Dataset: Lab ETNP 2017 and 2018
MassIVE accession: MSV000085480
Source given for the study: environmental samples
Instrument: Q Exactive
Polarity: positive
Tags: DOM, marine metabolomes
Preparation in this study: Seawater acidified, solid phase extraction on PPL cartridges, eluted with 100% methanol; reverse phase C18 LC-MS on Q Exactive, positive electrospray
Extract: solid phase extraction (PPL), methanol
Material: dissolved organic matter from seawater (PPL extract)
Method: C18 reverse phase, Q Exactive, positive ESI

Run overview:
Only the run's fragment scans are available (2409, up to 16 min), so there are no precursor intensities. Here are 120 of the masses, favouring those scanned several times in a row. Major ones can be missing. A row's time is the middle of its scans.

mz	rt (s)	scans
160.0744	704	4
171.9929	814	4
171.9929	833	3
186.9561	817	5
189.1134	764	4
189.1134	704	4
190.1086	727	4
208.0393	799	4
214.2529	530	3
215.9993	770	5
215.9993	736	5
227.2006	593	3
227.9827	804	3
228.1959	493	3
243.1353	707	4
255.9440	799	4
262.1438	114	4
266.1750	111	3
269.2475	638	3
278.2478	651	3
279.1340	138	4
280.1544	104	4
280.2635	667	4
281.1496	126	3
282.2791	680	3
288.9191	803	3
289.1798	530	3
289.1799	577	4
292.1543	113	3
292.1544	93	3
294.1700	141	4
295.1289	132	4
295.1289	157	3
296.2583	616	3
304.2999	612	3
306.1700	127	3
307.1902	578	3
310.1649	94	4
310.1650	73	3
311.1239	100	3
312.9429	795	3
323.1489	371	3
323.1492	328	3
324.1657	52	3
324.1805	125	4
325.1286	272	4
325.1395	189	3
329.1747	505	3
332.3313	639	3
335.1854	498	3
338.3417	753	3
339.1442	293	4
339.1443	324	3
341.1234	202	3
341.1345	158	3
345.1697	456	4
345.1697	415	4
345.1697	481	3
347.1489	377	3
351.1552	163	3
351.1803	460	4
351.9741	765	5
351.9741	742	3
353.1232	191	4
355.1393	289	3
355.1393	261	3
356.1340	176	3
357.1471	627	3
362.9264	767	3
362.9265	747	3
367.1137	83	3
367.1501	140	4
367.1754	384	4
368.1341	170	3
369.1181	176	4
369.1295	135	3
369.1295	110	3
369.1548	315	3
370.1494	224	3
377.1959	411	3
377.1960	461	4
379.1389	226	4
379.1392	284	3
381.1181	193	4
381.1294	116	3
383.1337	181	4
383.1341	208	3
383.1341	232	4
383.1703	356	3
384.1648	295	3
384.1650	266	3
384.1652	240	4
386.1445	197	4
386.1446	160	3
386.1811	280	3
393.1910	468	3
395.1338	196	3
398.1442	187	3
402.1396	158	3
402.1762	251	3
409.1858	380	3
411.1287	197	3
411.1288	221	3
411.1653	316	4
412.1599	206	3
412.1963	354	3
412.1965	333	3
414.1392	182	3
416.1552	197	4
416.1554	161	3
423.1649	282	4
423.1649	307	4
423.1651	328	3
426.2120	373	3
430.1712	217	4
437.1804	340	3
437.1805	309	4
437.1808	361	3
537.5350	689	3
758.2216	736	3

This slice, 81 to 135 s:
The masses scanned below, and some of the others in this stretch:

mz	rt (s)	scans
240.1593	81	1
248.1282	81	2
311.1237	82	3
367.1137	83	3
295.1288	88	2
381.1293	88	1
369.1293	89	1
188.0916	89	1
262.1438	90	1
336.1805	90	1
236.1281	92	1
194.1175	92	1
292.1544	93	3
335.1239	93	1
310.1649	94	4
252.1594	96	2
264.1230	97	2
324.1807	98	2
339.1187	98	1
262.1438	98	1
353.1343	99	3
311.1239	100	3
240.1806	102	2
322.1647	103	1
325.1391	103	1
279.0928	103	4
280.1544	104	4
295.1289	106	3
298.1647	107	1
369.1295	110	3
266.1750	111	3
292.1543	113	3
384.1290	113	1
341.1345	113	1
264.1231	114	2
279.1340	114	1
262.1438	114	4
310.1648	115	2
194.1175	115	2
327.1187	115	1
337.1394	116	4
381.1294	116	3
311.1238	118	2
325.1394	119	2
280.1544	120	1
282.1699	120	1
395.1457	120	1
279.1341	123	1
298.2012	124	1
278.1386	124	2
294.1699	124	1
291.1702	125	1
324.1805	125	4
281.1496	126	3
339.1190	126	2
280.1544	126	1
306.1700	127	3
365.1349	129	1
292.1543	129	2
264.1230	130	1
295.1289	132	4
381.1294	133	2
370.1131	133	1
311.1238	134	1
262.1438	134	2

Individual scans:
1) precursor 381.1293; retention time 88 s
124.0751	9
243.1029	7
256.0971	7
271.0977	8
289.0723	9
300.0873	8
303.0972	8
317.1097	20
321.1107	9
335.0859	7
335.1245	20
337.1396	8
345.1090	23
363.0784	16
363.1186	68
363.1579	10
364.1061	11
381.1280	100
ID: Ion formula probably C17H21N2O8+. This scan alone may not settle the call. (p = 0.77).
Peaks: 124.0751: C7H10NO+; 256.0971: C15H14NO3+; 300.0873: C16H14NO5+; 303.0972: C15H15N2O5+ (loss of C2H6O3); 317.1097: C13H19NO8+•; 335.1245: C16H19N2O6+ (loss of CH2O2); 337.1396: C16H21N2O6+ (loss of CO2); 345.1090: C17H17N2O6+ (loss of 2 H2O); 363.1186: C17H19N2O7+ (loss of H2O); 381.1280: C17H21N2O8+ precursor

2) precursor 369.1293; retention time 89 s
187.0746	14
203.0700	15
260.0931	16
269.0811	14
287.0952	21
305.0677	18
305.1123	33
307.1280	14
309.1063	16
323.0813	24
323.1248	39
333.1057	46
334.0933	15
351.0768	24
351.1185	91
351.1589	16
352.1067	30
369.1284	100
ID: Ion formula probably C16H21N2O8+. Another ion of the same compound would help confirm this. (p = 0.75).
Peaks: 187.0746: C12H11O2+; 203.0700: C12H11O3+; 307.1280: C15H19N2O5+ (loss of CH2O3); 323.1248: C15H19N2O6+ (loss of CH2O2); 334.0933: C16H16NO7+ (loss of H2O + NH3); 351.1185: C16H19N2O7+ (loss of H2O); 369.1284: C16H21N2O8+ precursor

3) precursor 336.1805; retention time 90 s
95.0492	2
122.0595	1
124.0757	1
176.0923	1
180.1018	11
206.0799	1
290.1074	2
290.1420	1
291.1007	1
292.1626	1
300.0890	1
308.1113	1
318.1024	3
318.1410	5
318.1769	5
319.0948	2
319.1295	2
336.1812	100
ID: Ion formula probably C18H26NO5+. This scan alone may not settle the call.

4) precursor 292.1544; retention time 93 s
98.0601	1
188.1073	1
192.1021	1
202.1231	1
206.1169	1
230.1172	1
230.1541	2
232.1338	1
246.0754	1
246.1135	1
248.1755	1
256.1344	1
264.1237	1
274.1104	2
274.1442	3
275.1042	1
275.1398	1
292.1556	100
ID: C16H22NO4+; most likely C16H21NO4 as [M+H]+. No structure assigned. (p = 0.78).
Peaks: 98.0601: C5H8NO+; 188.1073: C12H14NO+; 192.1021: C11H14NO2+; 202.1231: C13H16NO+ (loss of C3H6O3); 206.1169: C12H16NO2+ (loss of C4H6O2); 230.1172: C14H16NO2+ (loss of C2H6O2); 230.1541: C15H20NO+ (loss of CH2O3); 232.1338: C14H18NO2+ (loss of C2H4O2); 246.1135: C14H16NO3+ (loss of C2H6O); 264.1237: C14H18NO4+ (loss of C2H4); 274.1442: C16H20NO3+ (loss of H2O); 292.1556: C16H22NO4+ precursor

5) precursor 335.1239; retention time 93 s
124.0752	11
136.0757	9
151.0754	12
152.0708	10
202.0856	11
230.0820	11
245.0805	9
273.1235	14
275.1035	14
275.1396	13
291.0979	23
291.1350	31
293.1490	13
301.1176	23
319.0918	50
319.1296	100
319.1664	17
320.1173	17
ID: Ion formula probably C16H19N2O6+. This scan alone may not settle the call. (p = 0.80).
Peaks: 124.0752: C7H10NO+; 136.0757: C8H10NO+; 151.0754: C9H11O2+; 152.0708: C8H10NO2+; 202.0856: C12H12NO2+; 230.0820: C13H12NO3+; 245.0805: C14H13O4+ (loss of C2H6N2O2); 273.1235: C15H17N2O3+ (loss of CH2O3); 275.1035: C14H15N2O4+ (loss of C2H4O2); 291.0979: C14H15N2O5+ (loss of C2H4O); 291.1350: C15H19N2O4+ (loss of CO2); 319.0918: C15H15N2O6+ (loss of CH4)

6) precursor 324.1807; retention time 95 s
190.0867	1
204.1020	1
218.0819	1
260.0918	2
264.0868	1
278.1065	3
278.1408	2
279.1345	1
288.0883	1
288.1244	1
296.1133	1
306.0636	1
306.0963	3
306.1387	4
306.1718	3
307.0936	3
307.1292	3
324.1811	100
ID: Ion formula probably C17H26NO5+.

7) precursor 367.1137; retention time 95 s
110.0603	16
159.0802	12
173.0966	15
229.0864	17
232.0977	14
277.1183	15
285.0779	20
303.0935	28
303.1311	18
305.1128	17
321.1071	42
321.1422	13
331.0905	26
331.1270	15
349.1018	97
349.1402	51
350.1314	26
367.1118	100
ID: Composition C16H19N2O8+; not identified further.

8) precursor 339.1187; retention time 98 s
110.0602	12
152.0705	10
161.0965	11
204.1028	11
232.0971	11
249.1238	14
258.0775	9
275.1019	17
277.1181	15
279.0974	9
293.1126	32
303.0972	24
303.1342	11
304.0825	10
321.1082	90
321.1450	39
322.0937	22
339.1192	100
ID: C15H19N2O7+; most likely C15H18N2O7 as [M+H]+. No structure assigned. (p = 0.86).
Peaks: 110.0602: C6H8NO+; 152.0705: C8H10NO2+; 161.0965: C11H13O+; 204.1028: C12H14NO2+; 232.0971: C13H14NO3+; 249.1238: C13H17N2O3+ (loss of C2H2O4); 275.1019: C14H15N2O4+ (loss of CH2O2 + H2O); 277.1181: C14H17N2O4+ (loss of CH2O3); 279.0974: C13H15N2O5+ (loss of C2H4O2); 293.1126: C14H17N2O5+ (loss of CH2O2); 303.0972: C15H15N2O5+ (loss of 2 H2O); 304.0825: C15H14NO6+ (loss of H2O + NH3); 321.1082: C15H17N2O6+ (loss of H2O); 339.1192: C15H19N2O7+ precursor

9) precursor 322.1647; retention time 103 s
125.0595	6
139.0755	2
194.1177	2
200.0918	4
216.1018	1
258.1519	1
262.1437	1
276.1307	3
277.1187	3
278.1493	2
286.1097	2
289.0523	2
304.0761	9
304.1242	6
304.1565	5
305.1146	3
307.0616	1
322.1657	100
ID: Composition C17H24NO5+; not identified further. This scan alone may not settle the call.

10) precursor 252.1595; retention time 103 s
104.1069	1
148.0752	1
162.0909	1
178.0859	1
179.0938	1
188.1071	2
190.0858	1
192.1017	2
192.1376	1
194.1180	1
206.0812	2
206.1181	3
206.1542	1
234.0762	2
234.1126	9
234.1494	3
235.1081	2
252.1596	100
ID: C14H22NO3+; most likely C14H21NO3 as [M+H]+. No structure assigned. (p = 0.77).
Peaks: 104.1069: C5H14NO+; 148.0752: C9H10NO+; 162.0909: C10H12NO+ (loss of C4H10O2); 178.0859: C10H12NO2+ (loss of C4H10O); 179.0938: C10H13NO2+•; 188.1071: C12H14NO+; 190.0858: C11H12NO2+; 192.1017: C11H14NO2+ (loss of C3H8O); 192.1376: C12H18NO+ (loss of C2H4O2); 194.1180: C11H16NO2+ (loss of C3H6O); 206.1181: C12H16NO2+ (loss of C2H6O); 206.1542: C13H20NO+ (loss of CH2O2); 234.1494: C14H20NO2+ (loss of H2O); 252.1596: C14H22NO3+ precursor

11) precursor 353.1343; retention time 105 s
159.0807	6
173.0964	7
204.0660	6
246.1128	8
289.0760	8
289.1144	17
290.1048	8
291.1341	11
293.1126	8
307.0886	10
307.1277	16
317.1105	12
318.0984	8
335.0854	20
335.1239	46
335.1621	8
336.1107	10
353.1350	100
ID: Ion formula probably C16H21N2O7+. (p = 0.75).
Peaks: 159.0807: C11H11O+; 173.0964: C12H13O+; 204.0660: C11H10NO3+; 246.1128: C14H16NO3+; 291.1341: C15H19N2O4+ (loss of CH2O3); 293.1126: C14H17N2O5+ (loss of C2H4O2); 318.0984: C16H16NO6+ (loss of H2O + NH3); 335.1239: C16H19N2O6+ (loss of H2O); 353.1350: C16H21N2O7+ precursor

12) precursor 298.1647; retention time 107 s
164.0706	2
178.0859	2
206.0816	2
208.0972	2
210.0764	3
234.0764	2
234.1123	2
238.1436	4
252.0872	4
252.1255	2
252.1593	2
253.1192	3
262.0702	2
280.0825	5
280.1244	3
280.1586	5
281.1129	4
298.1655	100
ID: Ion formula probably C15H24NO5+. (p = 0.57).
Peaks: 164.0706: C9H10NO2+; 178.0859: C10H12NO2+; 208.0972: C11H14NO3+ (loss of C4H10O2); 210.0764: C10H12NO4+ (loss of C5H12O); 234.1123: C13H16NO3+; 238.1436: C13H20NO3+ (loss of C2H4O2); 252.1593: C14H22NO3+ (loss of CH2O2); 298.1655: C15H24NO5+ precursor

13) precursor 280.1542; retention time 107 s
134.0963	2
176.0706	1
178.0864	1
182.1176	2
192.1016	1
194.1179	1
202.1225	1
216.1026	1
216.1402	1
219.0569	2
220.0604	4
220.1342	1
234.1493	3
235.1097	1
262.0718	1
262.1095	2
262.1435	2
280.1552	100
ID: Ion formula probably C15H22NO4+. (p = 0.58).
Peaks: 134.0963: C9H12N+; 176.0706: C10H10NO2+; 178.0864: C10H12NO2+; 182.1176: C10H16NO2+ (loss of C5H6O2); 192.1016: C11H14NO2+ (loss of C4H8O2); 194.1179: C11H16NO2+ (loss of C4H6O2); 202.1225: C13H16NO+ (loss of C2H6O3); 216.1026: C13H14NO2+; 220.1342: C13H18NO2+ (loss of C2H4O2); 234.1493: C14H20NO2+ (loss of CH2O2); 262.1435: C15H20NO3+ (loss of H2O); 280.1552: C15H22NO4+ precursor

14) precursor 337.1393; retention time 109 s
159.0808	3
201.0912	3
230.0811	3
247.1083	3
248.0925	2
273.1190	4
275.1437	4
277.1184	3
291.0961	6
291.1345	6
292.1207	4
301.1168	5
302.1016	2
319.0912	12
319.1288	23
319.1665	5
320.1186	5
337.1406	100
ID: Ion formula probably C16H21N2O6+. (p = 0.85).
Peaks: 159.0808: C11H11O+; 201.0912: C13H13O2+; 230.0811: C13H12NO3+; 247.1083: C13H15N2O3+ (loss of C3H6O3); 248.0925: C13H14NO4+ (loss of C3H7NO2); 277.1184: C14H17N2O4+ (loss of C2H4O2); 291.1345: C15H19N2O4+ (loss of CH2O2); 302.1016: C16H16NO5+ (loss of H2O + NH3); 319.1288: C16H19N2O5+ (loss of H2O); 337.1406: C16H21N2O6+ precursor

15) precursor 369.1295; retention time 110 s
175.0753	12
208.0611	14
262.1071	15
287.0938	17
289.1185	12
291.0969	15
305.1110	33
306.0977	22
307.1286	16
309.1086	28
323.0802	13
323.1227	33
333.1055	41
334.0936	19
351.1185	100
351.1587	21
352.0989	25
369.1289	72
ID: C16H21N2O8+; most likely C16H20N2O8 as [M+H]+. No structure assigned. This scan alone may not settle the call. (p = 0.78).
Peaks: 175.0753: C11H11O2+; 208.0611: C10H10NO4+; 262.1071: C14H16NO4+; 289.1185: C15H17N2O4+ (loss of CH4O4); 291.0969: C14H15N2O5+ (loss of C2H6O3); 305.1110: C12H19NO8+•; 306.0977: C15H16NO6+ (loss of CH5NO2); 307.1286: C15H19N2O5+ (loss of CH2O3); 309.1086: C14H17N2O6+ (loss of C2H4O2); 351.1185: C16H19N2O7+ (loss of H2O); 369.1289: C16H21N2O8+ precursor

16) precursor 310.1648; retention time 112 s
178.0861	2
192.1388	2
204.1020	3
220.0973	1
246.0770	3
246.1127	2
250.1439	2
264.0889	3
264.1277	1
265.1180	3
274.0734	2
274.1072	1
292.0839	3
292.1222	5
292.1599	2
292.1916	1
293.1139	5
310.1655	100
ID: Ion formula probably C16H24NO5+.

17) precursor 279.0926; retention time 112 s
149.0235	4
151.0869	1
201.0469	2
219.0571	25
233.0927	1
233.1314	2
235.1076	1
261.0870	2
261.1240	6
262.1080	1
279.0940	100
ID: Ion formula probably C18H16OP+.

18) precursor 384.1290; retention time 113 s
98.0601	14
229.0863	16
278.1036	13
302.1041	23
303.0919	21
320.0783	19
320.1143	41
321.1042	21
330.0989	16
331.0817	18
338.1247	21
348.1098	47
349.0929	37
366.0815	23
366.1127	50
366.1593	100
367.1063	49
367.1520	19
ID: Ion formula probably C17H22NO9+. This scan alone may not settle the call.

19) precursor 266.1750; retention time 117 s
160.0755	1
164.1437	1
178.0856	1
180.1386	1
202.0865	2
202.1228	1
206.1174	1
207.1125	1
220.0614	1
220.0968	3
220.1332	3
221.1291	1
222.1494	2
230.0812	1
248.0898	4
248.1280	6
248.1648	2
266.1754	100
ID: Ion formula probably C15H24NO3+.

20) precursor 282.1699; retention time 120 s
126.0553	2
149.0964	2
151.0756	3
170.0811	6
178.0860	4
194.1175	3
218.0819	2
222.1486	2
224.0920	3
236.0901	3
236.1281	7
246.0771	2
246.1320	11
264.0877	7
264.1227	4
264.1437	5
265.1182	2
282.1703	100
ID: C15H24NO4+; most likely C15H23NO4 as [M+H]+. No structure assigned. (p = 0.88).
Peaks: 126.0553: C6H8NO2+; 149.0964: C10H13O+; 151.0756: C9H11O2+; 170.0811: C8H12NO3+; 178.0860: C10H12NO2+; 194.1175: C11H16NO2+ (loss of C4H8O2); 222.1486: C13H20NO2+ (loss of C2H4O2); 224.0920: C11H14NO4+ (loss of C4H10); 236.1281: C13H18NO3+ (loss of C2H6O); 282.1703: C15H24NO4+ precursor

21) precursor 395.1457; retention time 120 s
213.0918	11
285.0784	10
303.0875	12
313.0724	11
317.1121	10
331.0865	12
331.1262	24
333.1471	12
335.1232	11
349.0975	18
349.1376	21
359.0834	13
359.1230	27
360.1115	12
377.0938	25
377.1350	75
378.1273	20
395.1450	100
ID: Ion formula probably C18H23N2O8+. This scan alone may not settle the call.

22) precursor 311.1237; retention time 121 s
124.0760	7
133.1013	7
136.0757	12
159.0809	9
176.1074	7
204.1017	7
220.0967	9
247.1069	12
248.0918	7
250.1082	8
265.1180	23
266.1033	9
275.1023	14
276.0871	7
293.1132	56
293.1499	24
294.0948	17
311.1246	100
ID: C14H19N2O6+; most likely C14H18N2O6 as [M+H]+. No structure assigned. (p = 0.85).
Peaks: 124.0760: C7H10NO+; 133.1013: C10H13+; 136.0757: C8H10NO+; 159.0809: C11H11O+; 176.1074: C11H14NO+; 204.1017: C12H14NO2+; 220.0967: C12H14NO3+ (loss of C2H5NO3); 247.1069: C13H15N2O3+ (loss of CH2O2 + H2O); 248.0918: C13H14NO4+ (loss of CH5NO2); 250.1082: C13H16NO4+ (loss of CH3NO2); 265.1180: C13H17N2O4+ (loss of CH2O2); 266.1033: C13H16NO5+ (loss of CH3NO); 275.1023: C14H15N2O4+ (loss of 2 H2O); 276.0871: C14H14NO5+ (loss of H2O + NH3); 293.1132: C14H17N2O5+ (loss of H2O); 311.1246: C14H19N2O6+ precursor

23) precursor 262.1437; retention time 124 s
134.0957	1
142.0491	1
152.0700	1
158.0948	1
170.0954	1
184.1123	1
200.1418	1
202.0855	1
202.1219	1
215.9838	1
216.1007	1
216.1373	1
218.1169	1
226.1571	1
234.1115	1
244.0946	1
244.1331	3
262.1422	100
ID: Losses from the precursor: H2O to 244.1331, C2H4 to 234.1115, CH2O2 to 216.1373, C2H4O2 to 202.1219.

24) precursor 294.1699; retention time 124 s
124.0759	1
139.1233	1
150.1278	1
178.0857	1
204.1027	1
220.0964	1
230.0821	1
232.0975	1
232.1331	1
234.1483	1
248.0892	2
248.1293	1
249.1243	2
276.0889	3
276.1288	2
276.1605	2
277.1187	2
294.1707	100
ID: Composition C16H24NO4+; not identified further. This scan alone may not settle the call.

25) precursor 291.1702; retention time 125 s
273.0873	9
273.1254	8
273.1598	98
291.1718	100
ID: [M+H]+ of C16H22N2O3; a weak lead is Procaterol, CCC(NC(C)C)C(O)c1ccc(O)c2nc(O)ccc12 or something close to it. (p = 0.60).
Possible structures for C16H22N2O3 [M+H]+ (probability): 38% Procaterol, CCC(NC(C)C)C(O)c1ccc(O)c2nc(O)ccc12; 3% CC1CC23NC4CCN2C(=O)CCC32C(CC(=O)C42)C1O (in silico); 59% none of these
Peaks: 273.1598: C16H21N2O2+ (loss of H2O); 291.1718: C16H23N2O3+ precursor

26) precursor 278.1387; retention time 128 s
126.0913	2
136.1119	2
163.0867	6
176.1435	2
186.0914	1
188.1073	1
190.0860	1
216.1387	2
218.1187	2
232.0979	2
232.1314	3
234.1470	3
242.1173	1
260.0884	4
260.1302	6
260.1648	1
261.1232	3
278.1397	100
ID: C15H20NO4+; most likely C15H19NO4 as [M+H]+. No structure assigned. (p = 0.79).
Peaks: 126.0913: C7H12NO+; 136.1119: C9H14N+; 176.1435: C12H18N+; 186.0914: C12H12NO+ (loss of C3H8O3); 188.1073: C12H14NO+ (loss of C3H6O3); 190.0860: C11H12NO2+ (loss of C4H8O2); 216.1387: C14H18NO+ (loss of CH2O3); 218.1187: C13H16NO2+ (loss of C2H4O2); 232.0979: C13H14NO3+ (loss of C2H6O); 242.1173: C15H16NO2+ (loss of 2 H2O); 278.1397: C15H20NO4+ precursor

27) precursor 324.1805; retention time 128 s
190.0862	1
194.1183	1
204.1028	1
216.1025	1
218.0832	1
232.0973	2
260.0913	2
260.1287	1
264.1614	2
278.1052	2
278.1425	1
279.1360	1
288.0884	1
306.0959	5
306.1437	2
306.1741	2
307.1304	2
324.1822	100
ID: Ion formula probably C17H26NO5+. This scan alone may not settle the call.

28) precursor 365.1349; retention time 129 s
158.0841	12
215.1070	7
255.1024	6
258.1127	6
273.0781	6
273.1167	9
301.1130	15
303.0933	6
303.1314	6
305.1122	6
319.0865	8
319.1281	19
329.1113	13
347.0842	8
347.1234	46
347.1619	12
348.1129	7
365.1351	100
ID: Ion formula probably C17H21N2O7+. This scan alone may not settle the call. (p = 0.79).
Peaks: 158.0841: C10H10N2+•; 215.1070: C14H15O2+; 255.1024: C16H15O3+; 258.1127: C15H16NO3+; 319.1281: C16H19N2O5+ (loss of CH2O2); 347.1234: C17H19N2O6+ (loss of H2O); 365.1351: C17H21N2O7+ precursor

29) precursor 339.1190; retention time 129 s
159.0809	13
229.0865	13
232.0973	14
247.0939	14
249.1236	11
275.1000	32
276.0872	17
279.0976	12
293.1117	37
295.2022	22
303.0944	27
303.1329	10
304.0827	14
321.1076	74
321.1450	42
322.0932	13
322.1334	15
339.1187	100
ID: Ion formula probably C15H19N2O7+. (p = 0.53).
Peaks: 159.0809: C11H11O+; 229.0865: C14H13O3+; 232.0973: C13H14NO3+; 249.1236: C13H17N2O3+ (loss of C2H2O4); 275.1000: C11H17NO7+•; 276.0872: C14H14NO5+ (loss of CH5NO2); 279.0976: C13H15N2O5+ (loss of C2H4O2); 304.0827: C15H14NO6+ (loss of H2O + NH3); 321.1076: C15H17N2O6+ (loss of H2O); 322.0932: C15H16NO7+ (loss of NH3); 339.1187: C15H19N2O7+ precursor

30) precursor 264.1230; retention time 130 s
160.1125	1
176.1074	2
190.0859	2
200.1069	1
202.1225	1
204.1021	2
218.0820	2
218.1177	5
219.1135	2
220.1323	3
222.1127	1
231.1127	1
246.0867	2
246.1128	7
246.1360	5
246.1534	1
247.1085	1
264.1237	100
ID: C14H18NO4+; most likely C14H17NO4 as [M+H]+. No structure assigned. (p = 0.85).
Peaks: 160.1125: C11H14N+; 176.1074: C11H14NO+ (loss of C3H4O3); 190.0859: C11H12NO2+ (loss of C3H6O2); 200.1069: C13H14NO+ (loss of CH2O2 + H2O); 202.1225: C13H16NO+ (loss of CH2O3); 204.1021: C12H14NO2+ (loss of C2H4O2); 218.0820: C12H12NO3+ (loss of C2H6O); 218.1177: C13H16NO2+ (loss of CH2O2); 220.1323: C13H18NO2+ (loss of CO2); 222.1127: C12H16NO3+ (loss of C2H2O); 246.1128: C14H16NO3+ (loss of H2O); 264.1237: C14H18NO4+ precursor

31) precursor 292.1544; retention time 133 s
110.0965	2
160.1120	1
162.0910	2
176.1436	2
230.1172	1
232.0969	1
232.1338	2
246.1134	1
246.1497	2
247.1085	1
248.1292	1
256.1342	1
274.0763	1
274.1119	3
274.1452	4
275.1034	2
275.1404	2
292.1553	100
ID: C16H22NO4+; most likely C16H21NO4 as [M+H]+. No structure assigned. (p = 0.87).
Peaks: 110.0965: C7H12N+; 160.1120: C11H14N+; 162.0910: C10H12NO+; 176.1436: C12H18N+; 230.1172: C14H16NO2+ (loss of C2H6O2); 232.0969: C13H14NO3+ (loss of C3H8O); 232.1338: C14H18NO2+ (loss of C2H4O2); 246.1134: C14H16NO3+ (loss of C2H6O); 246.1497: C15H20NO2+ (loss of CH2O2); 248.1292: C14H18NO3+ (loss of C2H4O); 256.1342: C16H18NO2+ (loss of 2 H2O); 292.1553: C16H22NO4+ precursor

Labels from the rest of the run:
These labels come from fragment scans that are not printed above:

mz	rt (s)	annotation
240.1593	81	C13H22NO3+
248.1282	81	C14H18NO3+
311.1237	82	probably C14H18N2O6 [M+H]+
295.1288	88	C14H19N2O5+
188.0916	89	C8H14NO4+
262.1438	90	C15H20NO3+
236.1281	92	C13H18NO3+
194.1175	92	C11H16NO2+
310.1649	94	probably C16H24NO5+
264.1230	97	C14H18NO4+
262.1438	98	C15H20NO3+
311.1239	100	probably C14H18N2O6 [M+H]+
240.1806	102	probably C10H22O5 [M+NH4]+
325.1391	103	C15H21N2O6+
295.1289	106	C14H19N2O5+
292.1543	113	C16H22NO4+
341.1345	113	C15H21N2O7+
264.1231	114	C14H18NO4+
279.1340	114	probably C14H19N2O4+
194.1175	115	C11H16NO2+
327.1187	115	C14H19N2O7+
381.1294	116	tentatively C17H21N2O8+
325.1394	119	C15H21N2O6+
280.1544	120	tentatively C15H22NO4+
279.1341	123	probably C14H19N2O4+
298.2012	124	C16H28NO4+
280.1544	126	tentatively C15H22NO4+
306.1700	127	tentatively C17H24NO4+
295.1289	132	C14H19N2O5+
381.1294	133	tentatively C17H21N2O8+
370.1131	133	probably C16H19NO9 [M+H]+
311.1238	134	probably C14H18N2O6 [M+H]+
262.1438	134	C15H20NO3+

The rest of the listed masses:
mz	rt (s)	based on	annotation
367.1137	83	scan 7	probably C16H19N2O8+
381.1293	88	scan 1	tentatively C17H21N2O8+
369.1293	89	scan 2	tentatively C16H21N2O8+
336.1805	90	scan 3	tentatively C18H26NO5+
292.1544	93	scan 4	probably C16H21NO4 [M+H]+
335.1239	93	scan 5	tentatively C16H19N2O6+
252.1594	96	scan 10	probably C14H21NO3 [M+H]+
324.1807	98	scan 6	tentatively C17H26NO5+
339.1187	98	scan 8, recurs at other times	probably C15H18N2O7 [M+H]+ (perhaps background, or a peak's tail)
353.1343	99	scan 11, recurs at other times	tentatively C16H21N2O7+ (perhaps background, or a peak's tail)
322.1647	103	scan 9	probably C17H24NO5+
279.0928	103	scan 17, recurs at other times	tentatively C18H16OP+ (perhaps background, or a peak's tail)
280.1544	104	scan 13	tentatively C15H22NO4+
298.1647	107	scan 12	tentatively C15H24NO5+
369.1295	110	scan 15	probably C16H20N2O8 [M+H]+
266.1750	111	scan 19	tentatively C15H24NO3+
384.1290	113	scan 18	tentatively C17H22NO9+
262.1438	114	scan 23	not assigned
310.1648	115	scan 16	tentatively C16H24NO5+
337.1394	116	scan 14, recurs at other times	tentatively C16H21N2O6+ (perhaps background, or a peak's tail)
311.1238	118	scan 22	probably C14H18N2O6 [M+H]+
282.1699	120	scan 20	probably C15H23NO4 [M+H]+
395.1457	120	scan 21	tentatively C18H23N2O8+
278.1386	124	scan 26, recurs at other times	probably C15H19NO4 [M+H]+ (perhaps background, or a peak's tail)
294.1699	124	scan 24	probably C16H24NO4+
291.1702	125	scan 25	tentatively Procaterol or an isomer, C16H22N2O3 [M+H]+
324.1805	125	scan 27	tentatively C17H26NO5+
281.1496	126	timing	probably [M+NH4]+ of the molecule that gives 264.1230 (C14H17NO4)
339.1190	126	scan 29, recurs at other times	tentatively C15H19N2O7+ (perhaps background, or a peak's tail)
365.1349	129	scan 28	tentatively C17H21N2O7+
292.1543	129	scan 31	probably C16H21NO4 [M+H]+
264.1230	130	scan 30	probably C14H17NO4 [M+H]+

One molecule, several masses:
- At 130 s, 2 masses probably come from one molecule, C14H17NO4: 264.1230 [M+H]+ and 281.1496 [M+NH4]+.